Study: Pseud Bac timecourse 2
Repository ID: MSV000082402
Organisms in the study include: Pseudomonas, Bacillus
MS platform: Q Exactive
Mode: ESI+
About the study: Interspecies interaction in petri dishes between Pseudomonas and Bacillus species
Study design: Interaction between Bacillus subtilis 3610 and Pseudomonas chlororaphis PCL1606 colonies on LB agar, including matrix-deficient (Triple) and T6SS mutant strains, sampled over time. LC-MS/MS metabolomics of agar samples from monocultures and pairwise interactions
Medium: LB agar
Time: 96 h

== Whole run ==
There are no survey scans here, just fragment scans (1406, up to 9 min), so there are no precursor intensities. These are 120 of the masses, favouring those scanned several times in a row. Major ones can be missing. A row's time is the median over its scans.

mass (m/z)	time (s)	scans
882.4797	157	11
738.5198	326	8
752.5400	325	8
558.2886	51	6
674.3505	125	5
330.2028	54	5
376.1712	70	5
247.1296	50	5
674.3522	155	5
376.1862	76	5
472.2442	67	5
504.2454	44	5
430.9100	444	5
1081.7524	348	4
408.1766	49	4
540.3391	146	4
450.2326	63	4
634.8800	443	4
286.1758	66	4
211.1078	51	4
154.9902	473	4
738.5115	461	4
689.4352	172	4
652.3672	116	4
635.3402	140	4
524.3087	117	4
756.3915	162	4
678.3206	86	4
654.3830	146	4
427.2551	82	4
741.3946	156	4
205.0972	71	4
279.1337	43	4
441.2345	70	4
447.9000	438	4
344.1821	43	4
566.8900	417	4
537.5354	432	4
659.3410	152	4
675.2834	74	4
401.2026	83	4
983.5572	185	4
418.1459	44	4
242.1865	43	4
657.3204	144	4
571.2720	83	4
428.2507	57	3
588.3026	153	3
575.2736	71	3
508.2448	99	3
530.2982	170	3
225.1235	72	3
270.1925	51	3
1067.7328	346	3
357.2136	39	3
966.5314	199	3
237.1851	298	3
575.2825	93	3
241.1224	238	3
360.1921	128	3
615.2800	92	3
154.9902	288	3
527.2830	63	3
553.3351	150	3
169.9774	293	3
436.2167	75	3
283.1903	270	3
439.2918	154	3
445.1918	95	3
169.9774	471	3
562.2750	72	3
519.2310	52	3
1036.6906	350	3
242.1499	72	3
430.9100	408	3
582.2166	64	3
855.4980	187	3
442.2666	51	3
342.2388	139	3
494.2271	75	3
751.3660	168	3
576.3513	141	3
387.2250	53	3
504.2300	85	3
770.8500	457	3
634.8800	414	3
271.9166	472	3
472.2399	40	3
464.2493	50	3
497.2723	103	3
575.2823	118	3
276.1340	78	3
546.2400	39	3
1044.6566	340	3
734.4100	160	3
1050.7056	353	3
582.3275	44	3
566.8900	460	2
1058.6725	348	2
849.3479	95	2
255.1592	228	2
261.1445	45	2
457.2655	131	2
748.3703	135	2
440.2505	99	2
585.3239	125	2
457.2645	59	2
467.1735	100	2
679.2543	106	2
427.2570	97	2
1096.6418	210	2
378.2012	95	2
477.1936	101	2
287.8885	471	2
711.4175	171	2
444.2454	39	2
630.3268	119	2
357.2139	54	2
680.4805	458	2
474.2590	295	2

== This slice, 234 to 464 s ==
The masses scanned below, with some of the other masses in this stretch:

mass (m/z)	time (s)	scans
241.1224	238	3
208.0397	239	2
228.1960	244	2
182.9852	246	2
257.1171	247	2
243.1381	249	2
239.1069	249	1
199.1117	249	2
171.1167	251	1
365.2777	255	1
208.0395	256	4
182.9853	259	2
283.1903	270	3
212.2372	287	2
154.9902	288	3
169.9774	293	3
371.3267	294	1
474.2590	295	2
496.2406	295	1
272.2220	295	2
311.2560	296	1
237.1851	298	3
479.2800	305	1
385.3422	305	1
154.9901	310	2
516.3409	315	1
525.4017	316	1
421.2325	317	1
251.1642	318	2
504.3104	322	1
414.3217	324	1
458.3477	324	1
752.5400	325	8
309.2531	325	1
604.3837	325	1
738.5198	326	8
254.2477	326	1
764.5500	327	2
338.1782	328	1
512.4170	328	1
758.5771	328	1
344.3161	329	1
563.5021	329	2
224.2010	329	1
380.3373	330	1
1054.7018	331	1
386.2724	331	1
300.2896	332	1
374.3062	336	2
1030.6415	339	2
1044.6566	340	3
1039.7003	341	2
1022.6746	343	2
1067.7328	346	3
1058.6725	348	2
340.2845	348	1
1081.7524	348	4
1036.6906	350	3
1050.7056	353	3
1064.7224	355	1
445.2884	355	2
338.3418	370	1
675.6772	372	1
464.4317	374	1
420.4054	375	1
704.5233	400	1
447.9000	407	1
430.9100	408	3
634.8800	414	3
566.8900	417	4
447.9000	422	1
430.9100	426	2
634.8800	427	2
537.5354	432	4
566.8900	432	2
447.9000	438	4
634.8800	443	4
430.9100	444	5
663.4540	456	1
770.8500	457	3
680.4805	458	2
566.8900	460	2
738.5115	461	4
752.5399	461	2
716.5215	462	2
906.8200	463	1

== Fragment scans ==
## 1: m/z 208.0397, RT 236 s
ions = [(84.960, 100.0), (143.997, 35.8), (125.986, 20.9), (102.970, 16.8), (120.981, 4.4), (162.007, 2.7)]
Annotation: Probably not a sample metabolite as such: calcium adduct ion, CaC7H10N3O2+.

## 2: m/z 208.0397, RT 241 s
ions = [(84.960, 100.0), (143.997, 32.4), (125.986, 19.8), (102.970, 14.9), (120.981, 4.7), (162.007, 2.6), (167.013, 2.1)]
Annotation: Probably not a sample metabolite as such: calcium adduct ion, CaC7H10N3O2+.

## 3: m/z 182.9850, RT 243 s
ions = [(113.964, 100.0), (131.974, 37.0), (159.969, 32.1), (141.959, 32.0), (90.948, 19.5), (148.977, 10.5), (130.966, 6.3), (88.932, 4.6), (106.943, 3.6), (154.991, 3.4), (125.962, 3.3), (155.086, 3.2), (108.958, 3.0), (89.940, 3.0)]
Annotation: Probably not a sample metabolite as such: iron adduct ion, FeC5H7N2O2+.

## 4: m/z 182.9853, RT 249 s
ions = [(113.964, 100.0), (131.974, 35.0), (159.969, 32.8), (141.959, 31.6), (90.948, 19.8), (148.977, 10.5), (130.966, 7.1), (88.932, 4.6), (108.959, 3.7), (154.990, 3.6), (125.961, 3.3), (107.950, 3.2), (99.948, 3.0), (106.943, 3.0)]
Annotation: Reads as inorganic or metal-containing ion.

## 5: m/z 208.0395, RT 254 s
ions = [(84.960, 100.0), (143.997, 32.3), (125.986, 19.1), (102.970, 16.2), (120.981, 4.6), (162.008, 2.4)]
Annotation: Probably not a sample metabolite as such: calcium adduct ion, CaC7H10N3O2+.

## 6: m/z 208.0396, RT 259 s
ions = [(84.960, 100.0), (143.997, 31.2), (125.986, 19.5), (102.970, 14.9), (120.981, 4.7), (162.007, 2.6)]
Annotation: Probably not a sample metabolite as such: calcium adduct ion, CaC7H10N3O2+.

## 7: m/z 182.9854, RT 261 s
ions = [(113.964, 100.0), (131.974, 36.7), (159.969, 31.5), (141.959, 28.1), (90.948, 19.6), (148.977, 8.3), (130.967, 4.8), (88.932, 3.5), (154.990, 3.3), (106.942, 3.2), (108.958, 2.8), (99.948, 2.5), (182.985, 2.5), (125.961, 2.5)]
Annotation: Reads as inorganic or metal-containing ion.

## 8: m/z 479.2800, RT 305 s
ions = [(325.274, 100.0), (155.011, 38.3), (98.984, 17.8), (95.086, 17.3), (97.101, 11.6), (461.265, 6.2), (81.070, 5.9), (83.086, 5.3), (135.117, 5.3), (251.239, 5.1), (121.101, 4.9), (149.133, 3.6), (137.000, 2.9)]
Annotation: By mass alone: 135.117 C10H15+, 97.101 C7H13+, 95.086 C7H11+, 83.086 C6H11+, 81.070 C6H9+.

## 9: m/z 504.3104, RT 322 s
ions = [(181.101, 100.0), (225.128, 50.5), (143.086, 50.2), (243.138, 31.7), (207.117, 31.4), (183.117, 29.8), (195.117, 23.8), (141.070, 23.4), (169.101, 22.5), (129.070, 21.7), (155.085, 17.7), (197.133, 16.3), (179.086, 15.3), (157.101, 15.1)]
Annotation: Ion formula probably C32H42NO4+.
Peak assignments:
  m/z 243.138 C16H19O2+
  m/z 225.128 C16H17O+
  m/z 207.117 C16H15+
  m/z 197.133 C15H17+
  m/z 195.117 C15H15+
  m/z 183.117 C14H15+
  m/z 181.101 C14H13+
  m/z 179.086 C14H11+
  m/z 169.101 C13H13+
  m/z 157.101 C12H13+
  m/z 155.085 C12H11+
  m/z 143.086 C11H11+
  m/z 141.070 C11H9+
  m/z 129.070 C10H9+

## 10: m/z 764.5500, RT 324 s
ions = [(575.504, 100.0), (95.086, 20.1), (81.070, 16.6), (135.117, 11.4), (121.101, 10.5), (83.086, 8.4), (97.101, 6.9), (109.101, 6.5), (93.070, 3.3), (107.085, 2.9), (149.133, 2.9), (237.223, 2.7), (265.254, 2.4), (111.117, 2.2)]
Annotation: By mass alone: 135.117 C10H15+, 121.101 C9H13+, 109.101 C8H13+, 97.101 C7H13+, 95.086 C7H11+, 83.086 C6H11+, 81.070 C6H9+.

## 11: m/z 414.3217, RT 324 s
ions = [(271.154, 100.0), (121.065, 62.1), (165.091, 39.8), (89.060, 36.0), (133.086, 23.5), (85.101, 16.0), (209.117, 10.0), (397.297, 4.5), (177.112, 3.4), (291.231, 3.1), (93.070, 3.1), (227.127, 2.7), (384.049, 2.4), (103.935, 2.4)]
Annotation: Ion C23H44NO5+, likely [M+NH4]+ of C23H40O5; structure open.
Peak assignments:
  m/z 271.154 C14H23O5+
  m/z 209.117 C12H17O3+
  m/z 165.091 C10H13O2+
  m/z 121.065 C8H9O+
  m/z 85.101 C6H13+

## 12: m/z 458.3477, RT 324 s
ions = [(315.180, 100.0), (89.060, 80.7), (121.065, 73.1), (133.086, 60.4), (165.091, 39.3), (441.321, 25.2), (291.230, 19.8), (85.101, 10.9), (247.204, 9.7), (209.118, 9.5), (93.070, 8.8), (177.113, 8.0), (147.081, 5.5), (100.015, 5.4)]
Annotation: Ion C25H48NO6+, likely [M+NH4]+ of C25H44O6; structure open.
Possible structures for C25H44O6 [M+NH4]+ (probability):
  CCCCCCC(C)(C)c1ccc(OCCOCCOCCOCCOCCO)cc1 28%
  CCCCCCCCCc1ccc(OCCOCCOCCOCCOCCO)cc1 14%
  none of these 58%
Peak assignments:
  m/z 441.321 C25H45O6+ (loss of NH3)
  m/z 315.180 C16H27O6+
  m/z 209.118 C12H17O3+
  m/z 165.091 C10H13O2+
  m/z 147.081 C10H11O+
  m/z 121.065 C8H9O+
  m/z 93.070 C7H9+
  m/z 85.101 C6H13+

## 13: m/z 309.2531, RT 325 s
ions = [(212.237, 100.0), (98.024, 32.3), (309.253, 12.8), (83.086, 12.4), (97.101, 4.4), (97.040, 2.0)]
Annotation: Tentative formulas, best first: C18H33N2O2+ 0.86. If right, neutral C18H32N2O2, [M+H]+. Under C18H33N2O2+: fragments: 212.237 C14H30N+, 98.024 C4H4NO2+, 97.101 C7H13+, 83.086 C6H11+.

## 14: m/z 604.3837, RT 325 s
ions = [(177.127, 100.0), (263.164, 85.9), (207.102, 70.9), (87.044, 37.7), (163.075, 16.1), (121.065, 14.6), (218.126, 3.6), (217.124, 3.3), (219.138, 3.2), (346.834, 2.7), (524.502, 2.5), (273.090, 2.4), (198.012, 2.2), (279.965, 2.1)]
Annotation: [M+NH4]+ of C34H50O8, probably Cc1cc(CCC(=O)OCCOCCOCCOC(=O)CCc2cc(C)c(O)c(C(C)(C)C)c2)cc(C(C)(C)C)c1O.
Possible structures for C34H50O8 [M+NH4]+ (probability):
  Cc1cc(CCC(=O)OCCOCCOCCOC(=O)CCc2cc(C)c(O)c(C(C)(C)C)c2)cc(C(C)(C)C)c1O 84%
  none of these 16%
Peak assignments:
  m/z 263.164 C16H23O3+ from *CCOC(=O)CCc1cc(C)c(O)c(C(C)(C)C)c1
  m/z 207.102 C12H15O3+
  m/z 177.127 C12H17O+ from *Cc1cc(C)c(O)c(C(C)(C)C)c1
  m/z 163.075 C10H11O2+
  m/z 121.065 C8H9O+
  m/z 87.044 C4H7O2+

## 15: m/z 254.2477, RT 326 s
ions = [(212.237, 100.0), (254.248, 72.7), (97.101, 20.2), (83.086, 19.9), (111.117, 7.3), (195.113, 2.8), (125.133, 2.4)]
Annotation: [M+H]+ of C16H31NO; a weak lead is N-[(Z)-tetradec-9-enyl]acetamide, CCCCC=CCCCCCCCCNC(C)=O or something close to it.
Peak assignments:
  m/z 254.248 C16H32NO+ (precursor)
  m/z 212.237 C14H30N+ (loss of C2H2O)
  m/z 111.117 C8H15+
  m/z 97.101 C7H13+
  m/z 83.086 C6H11+

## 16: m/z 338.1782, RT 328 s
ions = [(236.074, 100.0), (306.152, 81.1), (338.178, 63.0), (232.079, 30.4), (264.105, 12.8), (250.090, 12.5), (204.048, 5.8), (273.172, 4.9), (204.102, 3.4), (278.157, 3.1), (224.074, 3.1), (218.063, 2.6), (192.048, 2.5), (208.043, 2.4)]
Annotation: Precursor loses CH4O to 306.152. Tentative formulas, best first: C18H28NO3S+ 0.59. If right, neutral C18H27NO3S, [M+H]+. Under C18H28NO3S+: assigned ions: 306.152 C17H24NO2S+, 264.105 C14H18NO2S+, 250.090 C13H16NO2S+, 236.074 C12H14NO2S+.

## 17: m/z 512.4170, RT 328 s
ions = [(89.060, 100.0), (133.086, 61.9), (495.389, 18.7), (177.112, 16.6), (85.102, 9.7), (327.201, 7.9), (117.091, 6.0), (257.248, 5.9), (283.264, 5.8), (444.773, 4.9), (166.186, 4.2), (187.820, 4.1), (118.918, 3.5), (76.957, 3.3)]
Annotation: [M+NH4]+ of C26H54O8; a weak lead is Dodecylheptaglycol, CCCCCCCCCCCCOCCOCCOCCOCCOCCOCCOCCO or something close to it. Likely class: Organooxygen compounds.
Peak assignments:
  m/z 495.389 C26H55O8+ (loss of NH3)
  m/z 327.201 C14H31O8+
  m/z 257.248 C16H33O2+
  m/z 177.112 C8H17O4+
  m/z 133.086 C6H13O3+
  m/z 117.091 C6H13O2+
  m/z 89.060 C4H9O2+
  m/z 85.102 C6H13+

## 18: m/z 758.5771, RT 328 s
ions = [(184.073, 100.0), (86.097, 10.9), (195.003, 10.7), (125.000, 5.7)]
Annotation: Ion formula probably C41H81N3O7P+. A better scan would help confirm this.
Peak assignments:
  m/z 184.073 C5H15NO4P+
  m/z 125.000 C2H6O4P+
  m/z 86.097 C5H12N+

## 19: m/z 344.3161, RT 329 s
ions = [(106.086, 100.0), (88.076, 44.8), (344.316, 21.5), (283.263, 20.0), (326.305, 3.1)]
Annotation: Likely N,N-bis(2-hydroxyethyl)hexadecanamide, CCCCCCCCCCCCCCCC(=O)N(CCO)CCO or a close isomer (C20H41NO3, [M+H]+).
Peak assignments:
  m/z 344.316 C20H42NO3+ (precursor)
  m/z 283.263 C18H35O2+ (loss of C2H7NO)
  m/z 106.086 C4H12NO2+
  m/z 88.076 C4H10NO+

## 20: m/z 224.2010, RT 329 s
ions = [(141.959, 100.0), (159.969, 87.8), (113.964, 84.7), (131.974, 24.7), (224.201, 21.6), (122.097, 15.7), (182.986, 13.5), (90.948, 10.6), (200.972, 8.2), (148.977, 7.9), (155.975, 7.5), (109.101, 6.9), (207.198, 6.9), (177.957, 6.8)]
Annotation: Composition C14H26NO+; not identified further. A better scan would help confirm this. Some main peaks are unassigned, so the spectrum may be mixed.

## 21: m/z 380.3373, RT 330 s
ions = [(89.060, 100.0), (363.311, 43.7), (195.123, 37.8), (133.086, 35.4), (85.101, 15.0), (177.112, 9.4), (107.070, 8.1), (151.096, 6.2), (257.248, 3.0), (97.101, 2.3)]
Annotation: Likely 3,6,9,12-Tetraoxatetracosan-1-ol, CCCCCCCCCCCCOCCOCCOCCOCCO or a close isomer (C20H42O5, [M+NH4]+).
Peak assignments:
  m/z 363.311 C20H43O5+ (loss of NH3)
  m/z 195.123 C8H19O5+
  m/z 151.096 C6H15O4+
  m/z 107.070 C4H11O3+
  m/z 85.101 C6H13+

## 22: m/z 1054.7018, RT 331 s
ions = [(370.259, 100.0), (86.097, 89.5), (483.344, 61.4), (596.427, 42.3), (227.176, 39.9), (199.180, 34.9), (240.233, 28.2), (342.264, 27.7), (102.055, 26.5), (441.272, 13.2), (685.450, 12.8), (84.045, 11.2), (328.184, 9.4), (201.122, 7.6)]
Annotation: [M+H]+ of C53H95N7O14; a weak lead is CCC(C)CCCCCCCCC(O)CC(=O)NC(CCC(=O)O)C(=O)NC(CC(C)C)C(=O)NC(CC(C)C)C(=O)NC(C(=O)NC(CC(=O)O)C(=O)NC(CC(C)C)C(=O)NC(CC(C)C)C(=O)O)C(C)C or something close to it.
Possible structures for C53H95N7O14 [M+H]+ (probability):
  CCC(C)CCCCCCCCC(O)CC(=O)NC(CCC(=O)O)C(=O)NC(CC(C)C)C(=O)NC(CC(C)C)C(=O)NC(C(=O)NC(CC(=O)O)C(=O)NC(CC(C)C)C(=O)NC(CC(C)C)C(=O)O)C(C)C 19%
  CC(C)CCCCCCCCCC(O)CC(=O)NC(CCC(=O)O)C(=O)NC(CC(C)C)C(=O)NC(CC(C)C)C(=O)NC(C(=O)NC(CC(=O)O)C(=O)NC(CC(C)C)C(=O)NC(CC(C)C)C(=O)O)C(C)C 12%
  Gageostatin B, CCC(C)CC(C)CCCCCC(O)CC(=O)NC(CCC(=O)O)C(=O)NC(CC(C)C)C(=O)NC(CC(C)C)C(=O)NC(C(=O)NC(CC(=O)O)C(=O)NC(CC(C)C)C(=O)NC(CC(C)C)C(=O)O)C(C)C 5%
  none of these 64%
Peak assignments:
  m/z 441.272 C21H37N4O6+
  m/z 240.233 C15H30NO+
  m/z 227.176 C12H23N2O2+
  m/z 199.180 C11H23N2O+
  m/z 102.055 C4H8NO2+
  m/z 86.097 C5H12N+
  m/z 84.045 C4H6NO+

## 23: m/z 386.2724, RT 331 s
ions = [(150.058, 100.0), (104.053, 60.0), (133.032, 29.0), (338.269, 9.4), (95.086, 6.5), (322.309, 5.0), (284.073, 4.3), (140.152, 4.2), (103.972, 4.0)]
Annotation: Probably FA 16:1 amide of methionine, C21H39NO3S, as [M+H]+.
Peak assignments:
  m/z 338.269 C20H36NO3+ (loss of CH4S)
  m/z 150.058 C5H12NO2S+
  m/z 133.032 C5H9O2S+
  m/z 104.053 C4H10NS+
  m/z 95.086 C7H11+

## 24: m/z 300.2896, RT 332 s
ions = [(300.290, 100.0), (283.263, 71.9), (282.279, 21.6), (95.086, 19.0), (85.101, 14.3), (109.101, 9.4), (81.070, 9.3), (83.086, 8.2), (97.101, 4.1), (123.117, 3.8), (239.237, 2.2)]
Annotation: Likely Palmitoylethanolamide, CCCCCCCCCCCCCCCC(=O)NCCO or a close isomer (C18H37NO2, [M+H]+).
Peak assignments:
  m/z 300.290 C18H38NO2+ (precursor)
  m/z 283.263 C18H35O2+ (loss of NH3)
  m/z 282.279 C18H36NO+ (loss of H2O)
  m/z 123.117 C9H15+
  m/z 109.101 C8H13+
  m/z 97.101 C7H13+
  m/z 95.086 C7H11+
  m/z 85.101 C6H13+
  m/z 83.086 C6H11+
  m/z 81.070 C6H9+

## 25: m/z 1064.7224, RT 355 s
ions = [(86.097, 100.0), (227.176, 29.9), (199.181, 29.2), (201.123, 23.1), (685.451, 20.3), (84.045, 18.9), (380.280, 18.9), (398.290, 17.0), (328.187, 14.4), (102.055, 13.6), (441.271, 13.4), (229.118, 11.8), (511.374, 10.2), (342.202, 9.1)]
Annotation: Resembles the [M+H]+ spectrum of Surfactin B (CC(C)CCCCCCCCC1CC(=O)NC(CCC(=O)O)C(=O)NC(CC(C)C)C(=O)NC(CC(C)C)C(=O)NC(C(C)C)C(=O)NC(CC(=O)O)C(=O)NC(CC(C)C)C(=O)NC(CC(C)C)C(=O)O1, m/z 1022.6748); the precursor differs by +C3H6. Formula C55H97N7O13, [M+H]+. Probably C3H6 more (longer chain); the site is not known.
Peak assignments:
  m/z 511.374 C28H51N2O6+
  m/z 342.202 C16H28N3O5+
  m/z 328.187 C15H26N3O5+
  m/z 229.118 C10H17N2O4+
  m/z 227.176 C12H23N2O2+
  m/z 201.123 C9H17N2O3+
  m/z 199.181 C11H23N2O+
  m/z 102.055 C4H8NO2+
  m/z 86.097 C5H12N+
  m/z 84.045 C4H6NO+

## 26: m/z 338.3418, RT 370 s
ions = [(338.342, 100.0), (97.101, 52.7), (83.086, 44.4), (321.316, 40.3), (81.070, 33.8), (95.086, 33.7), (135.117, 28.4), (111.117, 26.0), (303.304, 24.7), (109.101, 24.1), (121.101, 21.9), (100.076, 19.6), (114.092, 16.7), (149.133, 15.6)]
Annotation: Composition C22H44NO+; not identified further. Possibly formed in the source.
Peak assignments:
  m/z 338.342 C22H44NO+ (precursor)
  m/z 321.316 C22H41O+ (loss of NH3)
  m/z 303.304 C22H39+ (loss of H2O + NH3)
  m/z 149.133 C11H17+
  m/z 135.117 C10H15+
  m/z 121.101 C9H13+
  m/z 114.092 C6H12NO+
  m/z 111.117 C8H15+
  m/z 109.101 C8H13+
  m/z 100.076 C5H10NO+
  m/z 97.101 C7H13+
  m/z 95.086 C7H11+
  m/z 83.086 C6H11+
  m/z 81.070 C6H9+

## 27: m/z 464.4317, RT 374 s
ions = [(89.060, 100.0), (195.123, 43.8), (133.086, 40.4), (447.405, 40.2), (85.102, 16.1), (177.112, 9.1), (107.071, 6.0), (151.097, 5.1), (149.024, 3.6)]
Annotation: [M+NH4]+ of C26H54O5; a weak lead is 2-[2-[2-(2-octadecoxyethoxy)ethoxy]ethoxy]ethanol, CCCCCCCCCCCCCCCCCCOCCOCCOCCOCCO or something close to it. Likely class: Organooxygen compounds.
Peak assignments:
  m/z 447.405 C26H55O5+ (loss of NH3)
  m/z 195.123 C8H19O5+
  m/z 151.097 C6H15O4+
  m/z 107.071 C4H11O3+
  m/z 85.102 C6H13+

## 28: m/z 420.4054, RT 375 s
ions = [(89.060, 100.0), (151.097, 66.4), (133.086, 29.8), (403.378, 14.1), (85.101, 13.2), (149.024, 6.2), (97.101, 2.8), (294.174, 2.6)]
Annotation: [M+NH4]+ of C24H50O4; a weak lead is 2-[2-(2-octadecoxyethoxy)ethoxy]ethanol, CCCCCCCCCCCCCCCCCCOCCOCCOCCO or something close to it. Likely class: Organooxygen compounds.
Peak assignments:
  m/z 403.378 C24H51O4+ (loss of NH3)
  m/z 151.097 C6H15O4+
  m/z 85.101 C6H13+

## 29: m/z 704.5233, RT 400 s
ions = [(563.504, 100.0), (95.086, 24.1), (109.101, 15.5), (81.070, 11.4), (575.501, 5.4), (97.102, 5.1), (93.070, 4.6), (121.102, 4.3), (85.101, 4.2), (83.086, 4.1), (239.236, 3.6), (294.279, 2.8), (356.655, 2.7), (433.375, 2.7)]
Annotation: PE 33:1, C38H74NO8P, [M+H]+; phosphatidylethanolamine by its class-specific fragments. Only the total of carbons and double bonds is known.
Peak assignments:
  m/z 563.504 C36H67O4+
  m/z 121.102 C9H13+
  m/z 109.101 C8H13+
  m/z 97.102 C7H13+
  m/z 95.086 C7H11+
  m/z 93.070 C7H9+
  m/z 85.101 C6H13+
  m/z 83.086 C6H11+
  m/z 81.070 C6H9+

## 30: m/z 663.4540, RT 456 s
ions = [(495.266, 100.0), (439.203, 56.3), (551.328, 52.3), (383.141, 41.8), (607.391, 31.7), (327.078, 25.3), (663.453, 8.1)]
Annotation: Tris(2,4-di-tert-butylphenyl)phosphate, C42H63O4P, [M+H]+, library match (level 2). SMILES CC(C)(C)c1cc(C(C)(C)C)ccc1OP(=O)(Oc1ccc(C(C)(C)C)cc1C(C)(C)C)Oc1ccc(C(C)(C)C)cc1C(C)(C)C Isomers are not excluded.
Peak assignments:
  m/z 663.453 C42H64O4P+ (precursor)
  m/z 607.391 C38H56O4P+ (loss of C4H8)
  m/z 551.328 C34H48O4P+
  m/z 495.266 C30H40O4P+
  m/z 439.203 C26H32O4P+
  m/z 383.141 C22H24O4P+

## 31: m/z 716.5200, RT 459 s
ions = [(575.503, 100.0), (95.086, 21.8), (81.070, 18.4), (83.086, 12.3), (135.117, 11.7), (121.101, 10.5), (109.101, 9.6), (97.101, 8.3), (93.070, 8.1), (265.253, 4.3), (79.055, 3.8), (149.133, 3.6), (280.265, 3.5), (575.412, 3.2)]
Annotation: Lipid: PE 34:2 (C39H74NO8P, [M+H]+).
Peak assignments:
  m/z 575.503 C37H67O4+
  m/z 265.253 C18H33O+
  m/z 135.117 C10H15+
  m/z 121.101 C9H13+
  m/z 109.101 C8H13+
  m/z 97.101 C7H13+
  m/z 95.086 C7H11+
  m/z 93.070 C7H9+
  m/z 83.086 C6H11+
  m/z 81.070 C6H9+

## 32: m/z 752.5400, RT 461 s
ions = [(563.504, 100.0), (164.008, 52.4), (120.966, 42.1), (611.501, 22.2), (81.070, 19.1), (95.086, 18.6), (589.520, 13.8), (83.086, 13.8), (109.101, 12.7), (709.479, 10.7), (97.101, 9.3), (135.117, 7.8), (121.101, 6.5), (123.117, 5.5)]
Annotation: [M+NH4]+ of PG 33:1, C39H75O10P (rule-based lipid annotation).
Peak assignments:
  m/z 611.501 C33H72O7P+
  m/z 589.520 C38H69O4+
  m/z 563.504 C36H67O4+
  m/z 135.117 C10H15+
  m/z 123.117 C9H15+
  m/z 121.101 C9H13+
  m/z 109.101 C8H13+
  m/z 97.101 C7H13+
  m/z 95.086 C7H11+
  m/z 83.086 C6H11+
  m/z 81.070 C6H9+

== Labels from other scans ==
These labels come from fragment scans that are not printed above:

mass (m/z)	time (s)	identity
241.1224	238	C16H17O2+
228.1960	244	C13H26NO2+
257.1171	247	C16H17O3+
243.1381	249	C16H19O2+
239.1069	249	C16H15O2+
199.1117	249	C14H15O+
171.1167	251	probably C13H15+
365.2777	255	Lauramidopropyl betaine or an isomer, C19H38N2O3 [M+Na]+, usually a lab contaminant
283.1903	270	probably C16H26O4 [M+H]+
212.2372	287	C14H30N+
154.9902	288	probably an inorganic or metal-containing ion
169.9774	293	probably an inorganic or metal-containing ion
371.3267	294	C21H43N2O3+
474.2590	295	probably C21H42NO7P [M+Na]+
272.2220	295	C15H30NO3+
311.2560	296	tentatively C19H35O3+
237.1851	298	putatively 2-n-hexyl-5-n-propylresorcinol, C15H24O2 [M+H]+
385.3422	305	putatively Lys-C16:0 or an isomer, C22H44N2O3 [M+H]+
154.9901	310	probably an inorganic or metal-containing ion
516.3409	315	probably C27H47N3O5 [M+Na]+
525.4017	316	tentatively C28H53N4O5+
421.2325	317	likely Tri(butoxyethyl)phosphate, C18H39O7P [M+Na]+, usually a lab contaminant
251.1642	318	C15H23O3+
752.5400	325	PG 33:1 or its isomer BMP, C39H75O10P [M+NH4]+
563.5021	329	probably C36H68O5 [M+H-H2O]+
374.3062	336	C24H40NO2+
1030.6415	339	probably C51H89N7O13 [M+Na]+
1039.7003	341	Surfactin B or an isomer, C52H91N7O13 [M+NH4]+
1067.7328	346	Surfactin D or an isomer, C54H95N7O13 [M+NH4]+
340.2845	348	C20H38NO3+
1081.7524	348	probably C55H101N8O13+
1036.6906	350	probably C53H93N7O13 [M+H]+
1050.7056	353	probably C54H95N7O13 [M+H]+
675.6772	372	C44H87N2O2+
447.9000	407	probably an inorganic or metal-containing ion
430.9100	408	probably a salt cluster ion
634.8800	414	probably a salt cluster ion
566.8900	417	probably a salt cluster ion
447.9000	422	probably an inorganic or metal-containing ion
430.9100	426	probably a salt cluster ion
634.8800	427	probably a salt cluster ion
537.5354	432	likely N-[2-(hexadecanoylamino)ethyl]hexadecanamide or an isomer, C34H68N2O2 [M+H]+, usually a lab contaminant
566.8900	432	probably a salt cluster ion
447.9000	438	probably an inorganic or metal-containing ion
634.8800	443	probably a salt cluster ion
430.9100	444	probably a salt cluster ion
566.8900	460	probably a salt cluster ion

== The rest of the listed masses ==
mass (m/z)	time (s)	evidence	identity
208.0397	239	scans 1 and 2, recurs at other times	probably a calcium adduct ion (perhaps background, or a peak's tail)
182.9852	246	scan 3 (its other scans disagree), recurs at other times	probably an iron adduct ion (perhaps background, or a peak's tail)
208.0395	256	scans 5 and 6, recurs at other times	probably a calcium adduct ion (perhaps background, or a peak's tail)
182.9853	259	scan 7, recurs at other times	probably an inorganic or metal-containing ion (perhaps background, or a peak's tail)
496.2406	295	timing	probably [M+2Na-H]+ of the molecule that gives 474.2590 (C21H42NO7P)
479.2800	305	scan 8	no label
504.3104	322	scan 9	tentatively C32H42NO4+
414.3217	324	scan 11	probably C23H40O5 [M+NH4]+
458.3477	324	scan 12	probably C25H44O6 [M+NH4]+
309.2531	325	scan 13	no label
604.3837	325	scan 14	likely Cc1cc(CCC(=O)OCCOCCOCCOC(=O)CCc2cc(C)c(O)c(C(C)(C)C)c2)cc(C(C)(C)C)c1O, C34H50O8 [M+NH4]+, usually a lab contaminant
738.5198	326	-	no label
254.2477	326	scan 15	tentatively N-[(Z)-tetradec-9-enyl]acetamide or an isomer, C16H31NO [M+H]+
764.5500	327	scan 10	no label
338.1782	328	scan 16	no label
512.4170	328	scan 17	tentatively Dodecylheptaglycol or an isomer, C26H54O8 [M+NH4]+, usually a lab contaminant
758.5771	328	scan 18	tentatively C41H81N3O7P+
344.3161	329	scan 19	likely N,N-bis(2-hydroxyethyl)hexadecanamide or an isomer, C20H41NO3 [M+H]+, usually a lab contaminant
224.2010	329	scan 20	probably C14H26NO+ (the spectrum may be mixed)
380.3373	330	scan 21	likely 3,6,9,12-Tetraoxatetracosan-1-ol or an isomer, C20H42O5 [M+NH4]+, usually a lab contaminant
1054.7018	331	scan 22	tentatively CCC(C)CCCCCCCCC(O)CC(=O)NC(CCC(=O)O)C(=O)NC(CC(C)C)C(=O)NC(CC(C)C)C(=O)NC(C(=O)NC(CC(=O)O)C(=O)NC(CC(C)C)C(=O)NC(CC(C)C)C(=O)O)C(C)C or an isomer, C53H95N7O14 [M+H]+
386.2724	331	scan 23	likely FA 16:1 amide of methionine, C21H39NO3S [M+H]+
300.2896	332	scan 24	likely Palmitoylethanolamide or an isomer, C18H37NO2 [M+H]+
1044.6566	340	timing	probably [M+Na]+ of the molecule that gives 1039.7003 (Surfactin B or an isomer)
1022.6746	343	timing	probably [M+H]+ of the molecule that gives 1039.7003 (Surfactin B or an isomer)
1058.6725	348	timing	probably [M+Na]+ of the molecule that gives 1036.6906 (C53H93N7O13)
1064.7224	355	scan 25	probably C55H97N7O13 [M+H]+
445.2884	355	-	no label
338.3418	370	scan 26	C22H44NO+
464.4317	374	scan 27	tentatively 2-[2-[2-(2-octadecoxyethoxy)ethoxy]ethoxy]ethanol or an isomer, C26H54O5 [M+NH4]+, usually a lab contaminant
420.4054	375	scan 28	tentatively 2-[2-(2-octadecoxyethoxy)ethoxy]ethanol or an isomer, C24H50O4 [M+NH4]+, usually a lab contaminant
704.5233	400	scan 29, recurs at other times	PE 33:1, C38H74NO8P [M+H]+ (perhaps background, or a peak's tail)
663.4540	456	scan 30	putatively Tris(2,4-di-tert-butylphenyl)phosphate, C42H63O4P [M+H]+, usually a lab contaminant
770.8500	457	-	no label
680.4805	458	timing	probably [M+NH4]+ of the molecule that gives 663.4540 (putatively Tris(2,4-di-tert-butylphenyl)phosphate), usually a lab contaminant
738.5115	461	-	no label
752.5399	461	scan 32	PG 33:1 or its isomer BMP, C39H75O10P [M+NH4]+
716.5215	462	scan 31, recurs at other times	PE 34:2, C39H74NO8P [M+H]+ (perhaps background, or a peak's tail)
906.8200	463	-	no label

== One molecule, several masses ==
- At 295 s, 2 masses probably come from one molecule, C21H42NO7P: 474.2590 [M+Na]+ and 496.2406 [M+2Na-H]+.
- At 341 s, 3 masses probably come from one molecule, Surfactin B or an isomer (C52H91N7O13): 1039.7003 [M+NH4]+, 1022.6746 [M+H]+ and 1044.6566 [M+Na]+.
- At 350 s, 2 masses probably come from one molecule, C53H93N7O13: 1036.6906 [M+H]+ and 1058.6725 [M+Na]+.
- At 456 s, 2 masses probably come from one molecule, putatively Tris(2,4-di-tert-butylphenyl)phosphate (C42H63O4P), usually a lab contaminant: 663.4540 [M+H]+ and 680.4805 [M+NH4]+.